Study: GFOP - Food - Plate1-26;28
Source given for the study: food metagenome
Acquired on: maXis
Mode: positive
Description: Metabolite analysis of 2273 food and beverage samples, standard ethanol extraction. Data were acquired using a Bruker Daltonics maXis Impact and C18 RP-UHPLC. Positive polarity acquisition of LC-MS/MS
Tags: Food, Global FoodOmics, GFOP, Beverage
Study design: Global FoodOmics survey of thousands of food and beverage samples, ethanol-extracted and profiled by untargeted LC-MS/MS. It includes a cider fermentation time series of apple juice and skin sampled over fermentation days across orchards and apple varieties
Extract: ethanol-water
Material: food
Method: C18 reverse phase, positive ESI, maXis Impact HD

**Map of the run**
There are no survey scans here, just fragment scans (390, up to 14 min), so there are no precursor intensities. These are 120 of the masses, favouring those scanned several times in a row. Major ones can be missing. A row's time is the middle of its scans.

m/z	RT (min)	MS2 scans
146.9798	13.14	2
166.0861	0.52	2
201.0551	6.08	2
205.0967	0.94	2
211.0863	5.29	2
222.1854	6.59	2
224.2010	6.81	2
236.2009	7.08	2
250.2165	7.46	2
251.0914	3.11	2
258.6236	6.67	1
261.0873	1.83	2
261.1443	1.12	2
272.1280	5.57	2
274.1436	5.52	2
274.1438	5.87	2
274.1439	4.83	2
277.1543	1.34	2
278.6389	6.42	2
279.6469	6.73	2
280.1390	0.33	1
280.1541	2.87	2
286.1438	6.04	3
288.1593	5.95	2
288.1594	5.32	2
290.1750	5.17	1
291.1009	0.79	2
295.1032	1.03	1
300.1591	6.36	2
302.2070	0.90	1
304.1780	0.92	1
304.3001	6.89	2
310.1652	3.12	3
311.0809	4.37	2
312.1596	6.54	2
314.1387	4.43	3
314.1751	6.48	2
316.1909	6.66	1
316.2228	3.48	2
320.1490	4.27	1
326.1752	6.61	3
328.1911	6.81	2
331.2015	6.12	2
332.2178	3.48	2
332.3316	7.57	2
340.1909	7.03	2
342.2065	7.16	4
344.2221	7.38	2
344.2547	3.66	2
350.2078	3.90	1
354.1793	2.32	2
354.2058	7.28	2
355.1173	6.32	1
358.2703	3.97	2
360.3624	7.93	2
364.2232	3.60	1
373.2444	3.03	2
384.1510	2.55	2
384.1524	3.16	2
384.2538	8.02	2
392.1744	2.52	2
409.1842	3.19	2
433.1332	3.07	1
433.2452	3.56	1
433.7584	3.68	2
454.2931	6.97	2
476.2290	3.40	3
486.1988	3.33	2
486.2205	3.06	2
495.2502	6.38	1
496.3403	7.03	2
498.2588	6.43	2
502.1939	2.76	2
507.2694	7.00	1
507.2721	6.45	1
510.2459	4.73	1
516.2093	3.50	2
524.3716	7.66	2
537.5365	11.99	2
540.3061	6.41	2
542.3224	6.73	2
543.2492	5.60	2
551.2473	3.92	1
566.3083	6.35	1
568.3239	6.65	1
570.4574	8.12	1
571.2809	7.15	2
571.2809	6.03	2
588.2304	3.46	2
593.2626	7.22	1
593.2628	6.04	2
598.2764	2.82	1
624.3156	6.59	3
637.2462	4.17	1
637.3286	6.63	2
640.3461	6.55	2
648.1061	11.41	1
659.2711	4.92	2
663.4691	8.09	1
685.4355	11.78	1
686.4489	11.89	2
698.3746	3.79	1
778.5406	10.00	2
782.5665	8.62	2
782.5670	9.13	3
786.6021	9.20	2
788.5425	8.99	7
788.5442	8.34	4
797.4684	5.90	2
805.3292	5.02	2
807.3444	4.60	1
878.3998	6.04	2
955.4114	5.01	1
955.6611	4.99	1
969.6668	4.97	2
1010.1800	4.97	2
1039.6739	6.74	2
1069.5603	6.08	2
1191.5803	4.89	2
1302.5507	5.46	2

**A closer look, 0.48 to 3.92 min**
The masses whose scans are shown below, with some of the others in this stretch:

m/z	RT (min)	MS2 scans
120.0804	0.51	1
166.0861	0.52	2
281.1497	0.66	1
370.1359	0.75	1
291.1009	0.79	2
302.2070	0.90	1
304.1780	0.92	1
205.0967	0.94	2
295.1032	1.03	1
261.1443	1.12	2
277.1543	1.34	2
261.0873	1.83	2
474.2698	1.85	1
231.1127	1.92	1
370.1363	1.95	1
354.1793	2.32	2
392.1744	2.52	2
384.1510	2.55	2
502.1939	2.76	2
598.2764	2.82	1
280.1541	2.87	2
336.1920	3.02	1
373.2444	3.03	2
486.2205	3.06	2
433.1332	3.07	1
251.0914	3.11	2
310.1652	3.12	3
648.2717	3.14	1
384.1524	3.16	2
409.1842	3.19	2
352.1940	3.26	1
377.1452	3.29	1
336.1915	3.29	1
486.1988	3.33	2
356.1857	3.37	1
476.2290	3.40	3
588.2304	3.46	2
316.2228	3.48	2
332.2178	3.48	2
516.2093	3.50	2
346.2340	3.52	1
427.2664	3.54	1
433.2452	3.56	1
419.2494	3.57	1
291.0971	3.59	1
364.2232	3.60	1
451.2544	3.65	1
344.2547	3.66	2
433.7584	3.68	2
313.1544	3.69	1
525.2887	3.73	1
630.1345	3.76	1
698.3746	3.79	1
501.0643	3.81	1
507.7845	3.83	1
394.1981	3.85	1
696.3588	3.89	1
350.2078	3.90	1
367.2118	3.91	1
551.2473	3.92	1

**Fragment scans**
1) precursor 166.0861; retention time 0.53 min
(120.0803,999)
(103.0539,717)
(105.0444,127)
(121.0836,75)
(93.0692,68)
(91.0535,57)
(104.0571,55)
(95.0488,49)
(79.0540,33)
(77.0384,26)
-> Putatively Phenylalanine (C9H11NO2, [M+H]+): OC(=O)C(N)Cc1ccccc1. Class: Organic acids and derivatives > Carboxylic acids and derivatives.
Peak assignments: m/z 79.0540 C6H7+ (loss of C3H5NO2); m/z 91.0535 C7H7+ benzyl/tropylium; m/z 93.0692 C7H9+ (loss of C2H3NO2); m/z 95.0488 C6H7O+ (loss of C3H5NO); m/z 103.0539 C8H7+ (loss of CH5NO2); m/z 120.0803 C8H10N+ phenylalanine immonium

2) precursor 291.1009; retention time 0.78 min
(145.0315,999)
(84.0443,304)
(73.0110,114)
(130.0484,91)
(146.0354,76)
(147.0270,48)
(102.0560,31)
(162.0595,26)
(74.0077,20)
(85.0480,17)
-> Level 2: Glutamyl-S-allylcysteine | C11H18N2O5S | [M+H]+ | C(CC(=O)NC(CSCC=C)C(=O)O)C(N)C(=O)O. (Organic acids and derivatives > Carboxylic acids and derivatives).
Peak assignments: m/z 73.0110 C3H5S+; m/z 84.0443 C4H6NO+; m/z 145.0315 C6H9O2S+

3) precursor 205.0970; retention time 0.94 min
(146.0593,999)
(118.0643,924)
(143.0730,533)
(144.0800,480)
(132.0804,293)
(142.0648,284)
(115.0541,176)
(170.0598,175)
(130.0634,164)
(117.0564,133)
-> Tryptophan, C11H12N2O2, [M+H]+, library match (level 2). SMILES NC(Cc1c[nH]c2ccccc12)C(=O)O. Class: Organoheterocyclic compounds > Indoles and derivatives.
Peak assignments: m/z 115.0541 C9H7+ (loss of C2H6N2O2); m/z 117.0564 C8H7N+•; m/z 118.0643 C8H8N+ (loss of C3H5NO2); m/z 132.0804 C9H10N+ (loss of C2H3NO2); m/z 142.0648 C10H8N+ (loss of CH5NO2); m/z 143.0730 C10H9N+•; m/z 144.0800 C10H10N+ (loss of CH3NO2); m/z 146.0593 C9H8NO+ (loss of C2H5NO); m/z 170.0598 C11H8NO+ (loss of H2O + NH3)

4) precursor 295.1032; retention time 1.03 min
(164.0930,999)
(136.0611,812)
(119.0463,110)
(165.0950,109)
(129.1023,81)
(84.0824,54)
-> Small ions: 136.0611 C5H6N5+, 129.1023 C6H13N2O+. Often a marker: 136.0611 (protonated adenine); isomers are possible.

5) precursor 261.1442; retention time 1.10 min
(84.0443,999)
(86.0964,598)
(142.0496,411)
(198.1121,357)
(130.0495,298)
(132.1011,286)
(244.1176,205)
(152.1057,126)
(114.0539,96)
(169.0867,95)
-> Putatively gamma-Glutamylleucine (C11H20N2O5, [M+H]+): CC(C)CC(NC(=O)CCC(N)C(=O)O)C(=O)O Stereochemistry is not determined. Compound class: Carboxylic acids and derivatives.
Peak assignments: m/z 84.0443 C4H6NO+; m/z 86.0964 C5H12N+; m/z 114.0539 C5H8NO2+; m/z 130.0495 C5H8NO3+; m/z 132.1011 C6H14NO2+; m/z 142.0496 C6H8NO3+; m/z 152.1057 C9H14NO+; m/z 198.1121 C10H16NO3+ (loss of CH5NO2)

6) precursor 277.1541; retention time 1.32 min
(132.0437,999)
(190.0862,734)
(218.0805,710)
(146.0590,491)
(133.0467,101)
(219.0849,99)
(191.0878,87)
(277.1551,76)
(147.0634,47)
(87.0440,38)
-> Ion formula probably C15H21N2O3+. (p = 0.81).
Possible structures for C15H21N2O3 [M]+ (probability): C[N+](C)(C)CCOC(=O)CC1C(=O)Nc2ccccc21 (in silico) (13%); other (87%)
Peak assignments: m/z 132.0437 C8H6NO+; m/z 146.0590 C9H8NO+; m/z 190.0862 C11H12NO2+ (loss of C4H9NO); m/z 218.0805 C12H12NO3+ (loss of C3H9N); m/z 277.1551 C15H21N2O3+ precursor

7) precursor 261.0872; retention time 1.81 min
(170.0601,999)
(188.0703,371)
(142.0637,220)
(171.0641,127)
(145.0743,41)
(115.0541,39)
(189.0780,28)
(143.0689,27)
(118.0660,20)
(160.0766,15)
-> Tentatively O=C(O)C1Cc2c([nH]c3ccccc23)C(C(=O)O)N1 (C13H12N2O4, [M+H]+). (p = 0.59).
Possible structures for C13H12N2O4 [M+H]+ (probability): O=C(O)C1Cc2c([nH]c3ccccc23)C(C(=O)O)N1 (59%); other (41%)
Peak assignments: m/z 142.0637 C10H8N+; m/z 170.0601 C11H8NO+ (loss of C2H5NO3); m/z 188.0703 C11H10NO2+ (loss of C2H3NO2)

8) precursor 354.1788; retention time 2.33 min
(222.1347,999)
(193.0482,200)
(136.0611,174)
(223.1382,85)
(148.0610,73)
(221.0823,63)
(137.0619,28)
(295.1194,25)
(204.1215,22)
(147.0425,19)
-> Not annotated.

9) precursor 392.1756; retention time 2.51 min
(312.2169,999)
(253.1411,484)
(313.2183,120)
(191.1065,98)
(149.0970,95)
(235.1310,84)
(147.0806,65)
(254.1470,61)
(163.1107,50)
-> Neutral losses: SO3 to 312.2169.

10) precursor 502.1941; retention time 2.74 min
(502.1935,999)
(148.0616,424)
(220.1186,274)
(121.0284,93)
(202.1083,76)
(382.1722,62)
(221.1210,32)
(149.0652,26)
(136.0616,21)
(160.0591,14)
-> Ion formula probably C23H28N5O8+. (p = 0.51).
Peak assignments: m/z 121.0284 C7H5O2+; m/z 136.0616 C5H6N5+; m/z 148.0616 C6H6N5+; m/z 202.1083 C10H12N5+; m/z 220.1186 C10H14N5O+; m/z 502.1935 C23H28N5O8+ precursor

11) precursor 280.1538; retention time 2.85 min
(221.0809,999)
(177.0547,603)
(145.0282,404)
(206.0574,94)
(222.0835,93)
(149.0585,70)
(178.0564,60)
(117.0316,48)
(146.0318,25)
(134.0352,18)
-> [M]+ of C15H22NO4, probably Feruloylcholine, COc1cc(C=CC(=O)OCC[N+](C)(C)C)ccc1O. (p = 0.77). Likely class: Cinnamic acids and derivatives.
Possible structures for C15H22NO4 [M]+ (probability): Feruloylcholine, COc1cc(C=CC(=O)OCC[N+](C)(C)C)ccc1O (77%); COc1ccc(C=CC(=O)OCC[N+](C)(C)C)cc1O (5%); other (18%)
Peak assignments: m/z 145.0282 C9H5O2+; m/z 149.0585 C9H9O2+; m/z 177.0547 C10H9O3+ feruloyl acylium; m/z 221.0809 C12H13O4+ (loss of C3H9N)

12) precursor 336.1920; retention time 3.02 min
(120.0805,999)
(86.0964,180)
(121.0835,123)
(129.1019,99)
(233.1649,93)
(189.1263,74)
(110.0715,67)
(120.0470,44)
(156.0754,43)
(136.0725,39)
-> C17H26N3O4+; most likely C17H25N3O4 as [M+H]+. No structure assigned. (p = 1.00).
Possible structures for C17H25N3O4 [M+H]+ (probability): Phe-Leu-Gly, CC(C)CC(NC(=O)C(N)Cc1ccccc1)C(=O)NCC(=O)O (11%); Phe-Ile-Gly, CCC(C)C(NC(=O)C(N)Cc1ccccc1)C(=O)NCC(=O)O (10%); other (79%)
Peak assignments: m/z 86.0964 C5H12N+; m/z 110.0715 C5H8N3+; m/z 120.0805 C8H10N+; m/z 129.1019 C6H13N2O+; m/z 156.0754 C6H10N3O2+; m/z 189.1263 C13H17O+; m/z 233.1649 C14H21N2O+

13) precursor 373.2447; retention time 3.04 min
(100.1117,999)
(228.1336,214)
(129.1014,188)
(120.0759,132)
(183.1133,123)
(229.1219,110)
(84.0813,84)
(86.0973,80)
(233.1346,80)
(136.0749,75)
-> C17H33N4O5+; most likely C17H32N4O5 as [M+H]+. No structure assigned. (p = 0.88). Likely class: Polypeptides. A better scan would help confirm this.
Peak assignments: m/z 84.0813 C5H10N+; m/z 100.1117 C6H14N+; m/z 120.0759 C3H10N3O2+; m/z 129.1014 C6H13N2O+; m/z 136.0749 C8H10NO+; m/z 228.1336 C10H18N3O3+; m/z 229.1219 C15H17O2+

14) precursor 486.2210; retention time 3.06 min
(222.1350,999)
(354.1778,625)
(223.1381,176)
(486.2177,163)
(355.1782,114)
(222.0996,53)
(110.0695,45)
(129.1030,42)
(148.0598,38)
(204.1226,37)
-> Ion formula probably C23H33N3NaO7+. This ion alone may not settle the call. (p = 0.77).
Peak assignments: m/z 222.0996 C12H13N3Na+; m/z 222.1350 C12H18N2O2+•; m/z 354.1778 C18H25N3NaO3+; m/z 486.2177 C23H33N3NaO7+ precursor

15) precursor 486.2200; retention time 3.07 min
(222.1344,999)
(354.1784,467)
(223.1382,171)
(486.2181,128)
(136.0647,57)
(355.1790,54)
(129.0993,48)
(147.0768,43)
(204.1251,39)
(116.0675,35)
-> Ion formula probably C23H33N3NaO7+. This ion alone may not settle the call.

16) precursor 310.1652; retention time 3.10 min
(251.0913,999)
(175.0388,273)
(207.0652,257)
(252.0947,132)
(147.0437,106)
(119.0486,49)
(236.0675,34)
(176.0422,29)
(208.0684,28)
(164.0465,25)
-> [M]+ of Sinapine (C16H24NO5); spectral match. COc1cc(C=CC(=O)OCC[N+](C)(C)C)cc(OC)c1O. Class: Phenylpropanoids and polyketides / Cinnamic acids and derivatives.
Peak assignments: m/z 119.0486 C8H7O+; m/z 147.0437 C9H7O2+ coumaroyl acylium; m/z 207.0652 C11H11O4+; m/z 251.0913 C13H15O5+ (loss of C3H9N)

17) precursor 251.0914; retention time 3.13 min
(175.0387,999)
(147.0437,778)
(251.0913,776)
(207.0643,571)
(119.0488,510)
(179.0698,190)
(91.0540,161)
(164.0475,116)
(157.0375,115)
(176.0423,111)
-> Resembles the [M+H]+ spectrum of Sinapic acid (COc1cc(C=CC(=O)O)cc(OC)c1O, m/z 225.0757); the precursor differs by +C2H2. That gives C13H14O5 ([M+H]+). Most simply C2H2 more (two carbons and a double bond), position undetermined. The scaffold is a hypothesis.
Peak assignments: m/z 119.0488 C8H7O+; m/z 147.0437 C9H7O2+; m/z 175.0387 C10H7O3+ (loss of C3H8O2); m/z 179.0698 C10H11O3+ (loss of C3H4O2); m/z 207.0643 C11H11O4+ (loss of C2H4O); m/z 251.0913 C13H15O5+ precursor

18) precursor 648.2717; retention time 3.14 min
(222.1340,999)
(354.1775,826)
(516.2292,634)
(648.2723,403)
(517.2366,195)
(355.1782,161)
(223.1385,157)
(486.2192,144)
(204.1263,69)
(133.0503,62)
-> Neutral losses: C5H8O4 to 516.2292, C6H10O5 to 486.2192. Small ions: 133.0503 C6H5N4+.

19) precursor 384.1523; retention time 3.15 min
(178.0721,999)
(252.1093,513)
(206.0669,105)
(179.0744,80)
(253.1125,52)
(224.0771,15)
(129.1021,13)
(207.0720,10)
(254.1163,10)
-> Ion formula probably C18H23N3NaO5+. This ion alone may not settle the call.

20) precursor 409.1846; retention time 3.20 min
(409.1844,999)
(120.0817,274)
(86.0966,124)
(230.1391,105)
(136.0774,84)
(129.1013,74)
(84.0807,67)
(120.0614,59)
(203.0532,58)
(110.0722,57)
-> Small ions: 86.0966 C5H12N+, 84.0807 C5H10N+. Often a marker: 86.0966 (leucine or isoleucine immonium), 84.0807 (lysine or pipecolate immonium); isomers are possible.

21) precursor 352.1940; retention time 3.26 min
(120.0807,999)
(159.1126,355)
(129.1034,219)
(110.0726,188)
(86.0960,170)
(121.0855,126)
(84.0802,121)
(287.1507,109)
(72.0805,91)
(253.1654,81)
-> Small ions: 159.1126 C7H15N2O2+, 120.0807 C8H10N+, 86.0960 C5H12N+, 84.0802 C5H10N+, 72.0805 C4H10N+. Often a marker: 120.0807 (phenylalanine immonium), 86.0960 (leucine or isoleucine immonium); isomers are possible.

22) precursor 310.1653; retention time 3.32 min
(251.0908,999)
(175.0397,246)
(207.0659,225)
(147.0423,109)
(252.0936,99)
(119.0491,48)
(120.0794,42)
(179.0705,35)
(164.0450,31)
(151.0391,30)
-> Ion formula probably C16H24NO5+. A better scan would help confirm this. (p = 0.88).
Peak assignments: m/z 119.0491 C8H7O+; m/z 120.0794 C8H10N+; m/z 251.0908 C13H15O5+ (loss of C3H9N)

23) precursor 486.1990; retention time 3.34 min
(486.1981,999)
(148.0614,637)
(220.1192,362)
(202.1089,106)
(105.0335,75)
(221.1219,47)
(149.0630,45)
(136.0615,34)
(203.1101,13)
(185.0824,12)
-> Ion formula probably C23H28N5O7+. (p = 0.90).
Peak assignments: m/z 105.0335 C7H5O+; m/z 136.0615 C5H6N5+; m/z 148.0614 C6H6N5+; m/z 202.1089 C10H12N5+; m/z 220.1192 C10H14N5O+; m/z 486.1981 C23H28N5O7+ precursor

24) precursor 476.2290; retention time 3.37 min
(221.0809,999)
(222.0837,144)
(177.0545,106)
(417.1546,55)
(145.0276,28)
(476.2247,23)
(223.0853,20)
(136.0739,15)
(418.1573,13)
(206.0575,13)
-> Ion formula probably C25H34NO8+. (p = 0.62).
Peak assignments: m/z 177.0545 C10H9O3+; m/z 221.0809 C12H13O4+; m/z 417.1546 C22H25O8+ (loss of C3H9N); m/z 476.2247 C25H34NO8+ precursor

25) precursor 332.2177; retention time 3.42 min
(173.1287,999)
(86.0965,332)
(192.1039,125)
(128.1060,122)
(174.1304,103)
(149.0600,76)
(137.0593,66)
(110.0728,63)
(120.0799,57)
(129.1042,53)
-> C15H30N3O5+; most likely C15H29N3O5 as [M+H]+. No structure assigned. (p = 0.95). Likely class: Carboxylic acids and derivatives.
Possible structures for C15H29N3O5 [M+H]+ (probability): Ser-Ile-Ile, CCC(C)C(NC(=O)C(NC(=O)C(N)CO)C(C)CC)C(=O)O (16%); Ser-Ile-Leu, CCC(C)C(NC(=O)C(N)CO)C(=O)NC(CC(C)C)C(=O)O (10%); Ser-Leu-Leu, CC(C)CC(NC(=O)C(CC(C)C)NC(=O)C(N)CO)C(=O)O (4%); Ser-Leu-Ile, CCC(C)C(NC(=O)C(CC(C)C)NC(=O)C(N)CO)C(=O)O (4%); other (66%)
Peak assignments: m/z 86.0965 C5H12N+; m/z 120.0799 C8H10N+; m/z 128.1060 C7H14NO+; m/z 137.0593 C8H9O2+; m/z 149.0600 C9H9O2+; m/z 173.1287 C8H17N2O2+

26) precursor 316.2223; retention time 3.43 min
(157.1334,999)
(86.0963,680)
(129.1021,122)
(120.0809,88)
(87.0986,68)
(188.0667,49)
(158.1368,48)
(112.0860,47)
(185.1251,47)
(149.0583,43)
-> C15H30N3O4+; most likely C15H29N3O4 as [M+H]+. No structure assigned. (p = 0.97).
Possible structures for C15H29N3O4 [M+H]+ (probability): Ala-Ile-Ile, CCC(C)C(NC(=O)C(NC(=O)C(C)N)C(C)CC)C(=O)O (8%); Ala-Ile-Leu, CCC(C)C(NC(=O)C(C)N)C(=O)NC(CC(C)C)C(=O)O (6%); Ala-Leu-Ile, CCC(C)C(NC(=O)C(CC(C)C)NC(=O)C(C)N)C(=O)O (5%); Ala-Leu-Leu, CC(C)CC(NC(=O)C(CC(C)C)NC(=O)C(C)N)C(=O)O (3%); other (78%)
Peak assignments: m/z 86.0963 C5H12N+; m/z 112.0860 C5H10N3+; m/z 120.0809 C8H10N+; m/z 129.1021 C6H13N2O+; m/z 157.1334 C8H17N2O+; m/z 188.0667 C6H10N3O4+

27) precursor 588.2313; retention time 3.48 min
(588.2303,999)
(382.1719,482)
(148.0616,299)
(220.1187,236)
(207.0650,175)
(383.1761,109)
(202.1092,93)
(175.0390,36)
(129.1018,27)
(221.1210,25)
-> Ion formula probably C27H34N5O10+. (p = 0.54).
Possible structures for C27H33N5O10 [M+H]+ (probability): COc1cc(C=CC(=O)OCC2OC(OCC(C)=CCNc3ncnc4nc[nH]c34)C(O)C(O)C2O)cc(OC)c1O (in silico) (10%); other (90%)
Peak assignments: m/z 129.1018 C6H13N2O+; m/z 148.0616 C6H6N5+; m/z 175.0390 C10H7O3+; m/z 202.1092 C12H14N2O+•; m/z 220.1187 C10H14N5O+; m/z 382.1719 C16H24N5O6+; m/z 588.2303 C27H34N5O10+ precursor

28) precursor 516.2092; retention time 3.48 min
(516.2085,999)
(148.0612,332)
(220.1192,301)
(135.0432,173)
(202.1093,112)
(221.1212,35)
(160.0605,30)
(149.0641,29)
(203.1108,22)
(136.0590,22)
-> Small ions: 148.0612 C6H6N5+.

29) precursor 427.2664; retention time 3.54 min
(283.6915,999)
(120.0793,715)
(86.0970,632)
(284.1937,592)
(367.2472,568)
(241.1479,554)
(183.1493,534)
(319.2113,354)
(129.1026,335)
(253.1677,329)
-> C19H35N6O5+; most likely C19H34N6O5 as [M+H]+. No structure assigned. A better scan would help confirm this. (p = 0.88).
Possible structures for C19H34N6O5 [M+H]+ (probability): CCOC(=O)C(CCCN=C(N)N)NC(=O)C(NC(=O)C1CCC(=O)N1)C(C)CC (in silico) (7%); CCOC(=O)C(CCCN=C(N)N)NC(=O)C(CC(C)C)NC(=O)C1CCC(=O)N1 (in silico) (7%); other (86%)
Peak assignments: m/z 86.0970 C5H12N+; m/z 129.1026 C6H13N2O+; m/z 183.1493 C10H19N2O+; m/z 284.1937 C12H24N6O2+•; m/z 319.2113 C17H27N4O2+

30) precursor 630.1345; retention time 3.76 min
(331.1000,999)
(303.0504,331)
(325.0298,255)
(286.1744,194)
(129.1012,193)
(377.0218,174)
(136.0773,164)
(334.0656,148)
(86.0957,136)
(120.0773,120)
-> Small ions: 86.0957 C5H12N+.

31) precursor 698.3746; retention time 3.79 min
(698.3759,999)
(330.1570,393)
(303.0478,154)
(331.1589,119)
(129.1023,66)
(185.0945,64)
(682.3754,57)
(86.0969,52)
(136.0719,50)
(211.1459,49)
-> Small ions: 129.1023 C6H13N2O+.

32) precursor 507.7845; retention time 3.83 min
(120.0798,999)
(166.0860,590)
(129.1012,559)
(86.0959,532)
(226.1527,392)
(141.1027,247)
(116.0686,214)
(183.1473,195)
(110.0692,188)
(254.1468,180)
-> Small ions: 120.0798 C8H10N+, 86.0959 C5H12N+. Often a marker: 120.0798 (phenylalanine immonium), 86.0959 (leucine or isoleucine immonium); isomers are possible.

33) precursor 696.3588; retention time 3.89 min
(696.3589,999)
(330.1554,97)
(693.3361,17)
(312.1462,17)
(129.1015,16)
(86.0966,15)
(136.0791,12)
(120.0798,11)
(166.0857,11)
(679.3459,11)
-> Small ions: 120.0798 C8H10N+, 86.0966 C5H12N+. Often a marker: 86.0966 (leucine or isoleucine immonium); isomers are possible.

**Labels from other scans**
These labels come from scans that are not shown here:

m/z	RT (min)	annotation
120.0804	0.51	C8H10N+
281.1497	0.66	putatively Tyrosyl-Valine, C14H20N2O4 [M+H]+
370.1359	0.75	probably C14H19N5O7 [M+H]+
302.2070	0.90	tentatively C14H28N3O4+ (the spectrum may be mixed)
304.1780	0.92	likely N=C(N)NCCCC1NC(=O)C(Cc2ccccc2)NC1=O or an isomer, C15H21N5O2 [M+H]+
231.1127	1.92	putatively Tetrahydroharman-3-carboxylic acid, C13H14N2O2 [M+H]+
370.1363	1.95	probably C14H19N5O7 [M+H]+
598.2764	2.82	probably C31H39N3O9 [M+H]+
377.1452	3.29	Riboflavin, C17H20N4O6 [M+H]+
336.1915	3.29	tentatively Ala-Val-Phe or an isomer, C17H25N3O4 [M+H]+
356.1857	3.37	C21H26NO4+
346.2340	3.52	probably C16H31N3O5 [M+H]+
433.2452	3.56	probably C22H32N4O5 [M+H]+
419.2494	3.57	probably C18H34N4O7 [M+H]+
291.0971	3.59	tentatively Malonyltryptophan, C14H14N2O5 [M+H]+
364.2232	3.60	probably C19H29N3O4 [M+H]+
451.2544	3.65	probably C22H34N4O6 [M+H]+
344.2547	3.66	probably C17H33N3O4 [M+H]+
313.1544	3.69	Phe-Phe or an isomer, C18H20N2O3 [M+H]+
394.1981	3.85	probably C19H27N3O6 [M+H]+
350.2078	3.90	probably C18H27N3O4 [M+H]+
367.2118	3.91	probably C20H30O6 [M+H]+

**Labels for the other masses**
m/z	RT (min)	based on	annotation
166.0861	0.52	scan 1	putatively Phenylalanine, C9H11NO2 [M+H]+
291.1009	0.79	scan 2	putatively Glutamyl-S-allylcysteine, C11H18N2O5S [M+H]+
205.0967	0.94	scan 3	putatively Tryptophan, C11H12N2O2 [M+H]+
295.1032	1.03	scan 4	no label
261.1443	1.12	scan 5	putatively gamma-Glutamylleucine or an isomer, C11H20N2O5 [M+H]+
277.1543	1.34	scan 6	tentatively C15H21N2O3+
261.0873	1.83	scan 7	tentatively O=C(O)C1Cc2c([nH]c3ccccc23)C(C(=O)O)N1, C13H12N2O4 [M+H]+
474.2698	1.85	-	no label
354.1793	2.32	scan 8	no label
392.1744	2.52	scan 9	no label
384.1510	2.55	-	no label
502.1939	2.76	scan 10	tentatively C23H28N5O8+
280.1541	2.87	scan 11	likely Feruloylcholine, C15H22NO4 [M]+
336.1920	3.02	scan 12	probably C17H25N3O4 [M+H]+
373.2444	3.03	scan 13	probably C17H32N4O5 [M+H]+
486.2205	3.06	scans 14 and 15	tentatively C23H33N3NaO7+
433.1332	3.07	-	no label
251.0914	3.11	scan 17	probably C13H14O5 [M+H]+
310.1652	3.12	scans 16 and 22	putatively Sinapine, C16H24NO5 [M]+
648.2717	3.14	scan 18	no label
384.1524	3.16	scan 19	tentatively C18H23N3NaO5+
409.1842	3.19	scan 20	no label
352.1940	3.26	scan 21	no label
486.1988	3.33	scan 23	tentatively C23H28N5O7+
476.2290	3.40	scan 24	tentatively C25H34NO8+
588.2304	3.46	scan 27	tentatively C27H34N5O10+
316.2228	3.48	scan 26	probably C15H29N3O4 [M+H]+
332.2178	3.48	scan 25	probably C15H29N3O5 [M+H]+
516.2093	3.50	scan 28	no label
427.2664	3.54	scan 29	probably C19H34N6O5 [M+H]+
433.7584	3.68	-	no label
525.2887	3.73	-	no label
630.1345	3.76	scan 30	no label
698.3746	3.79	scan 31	no label
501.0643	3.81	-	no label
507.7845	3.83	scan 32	no label
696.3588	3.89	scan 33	no label
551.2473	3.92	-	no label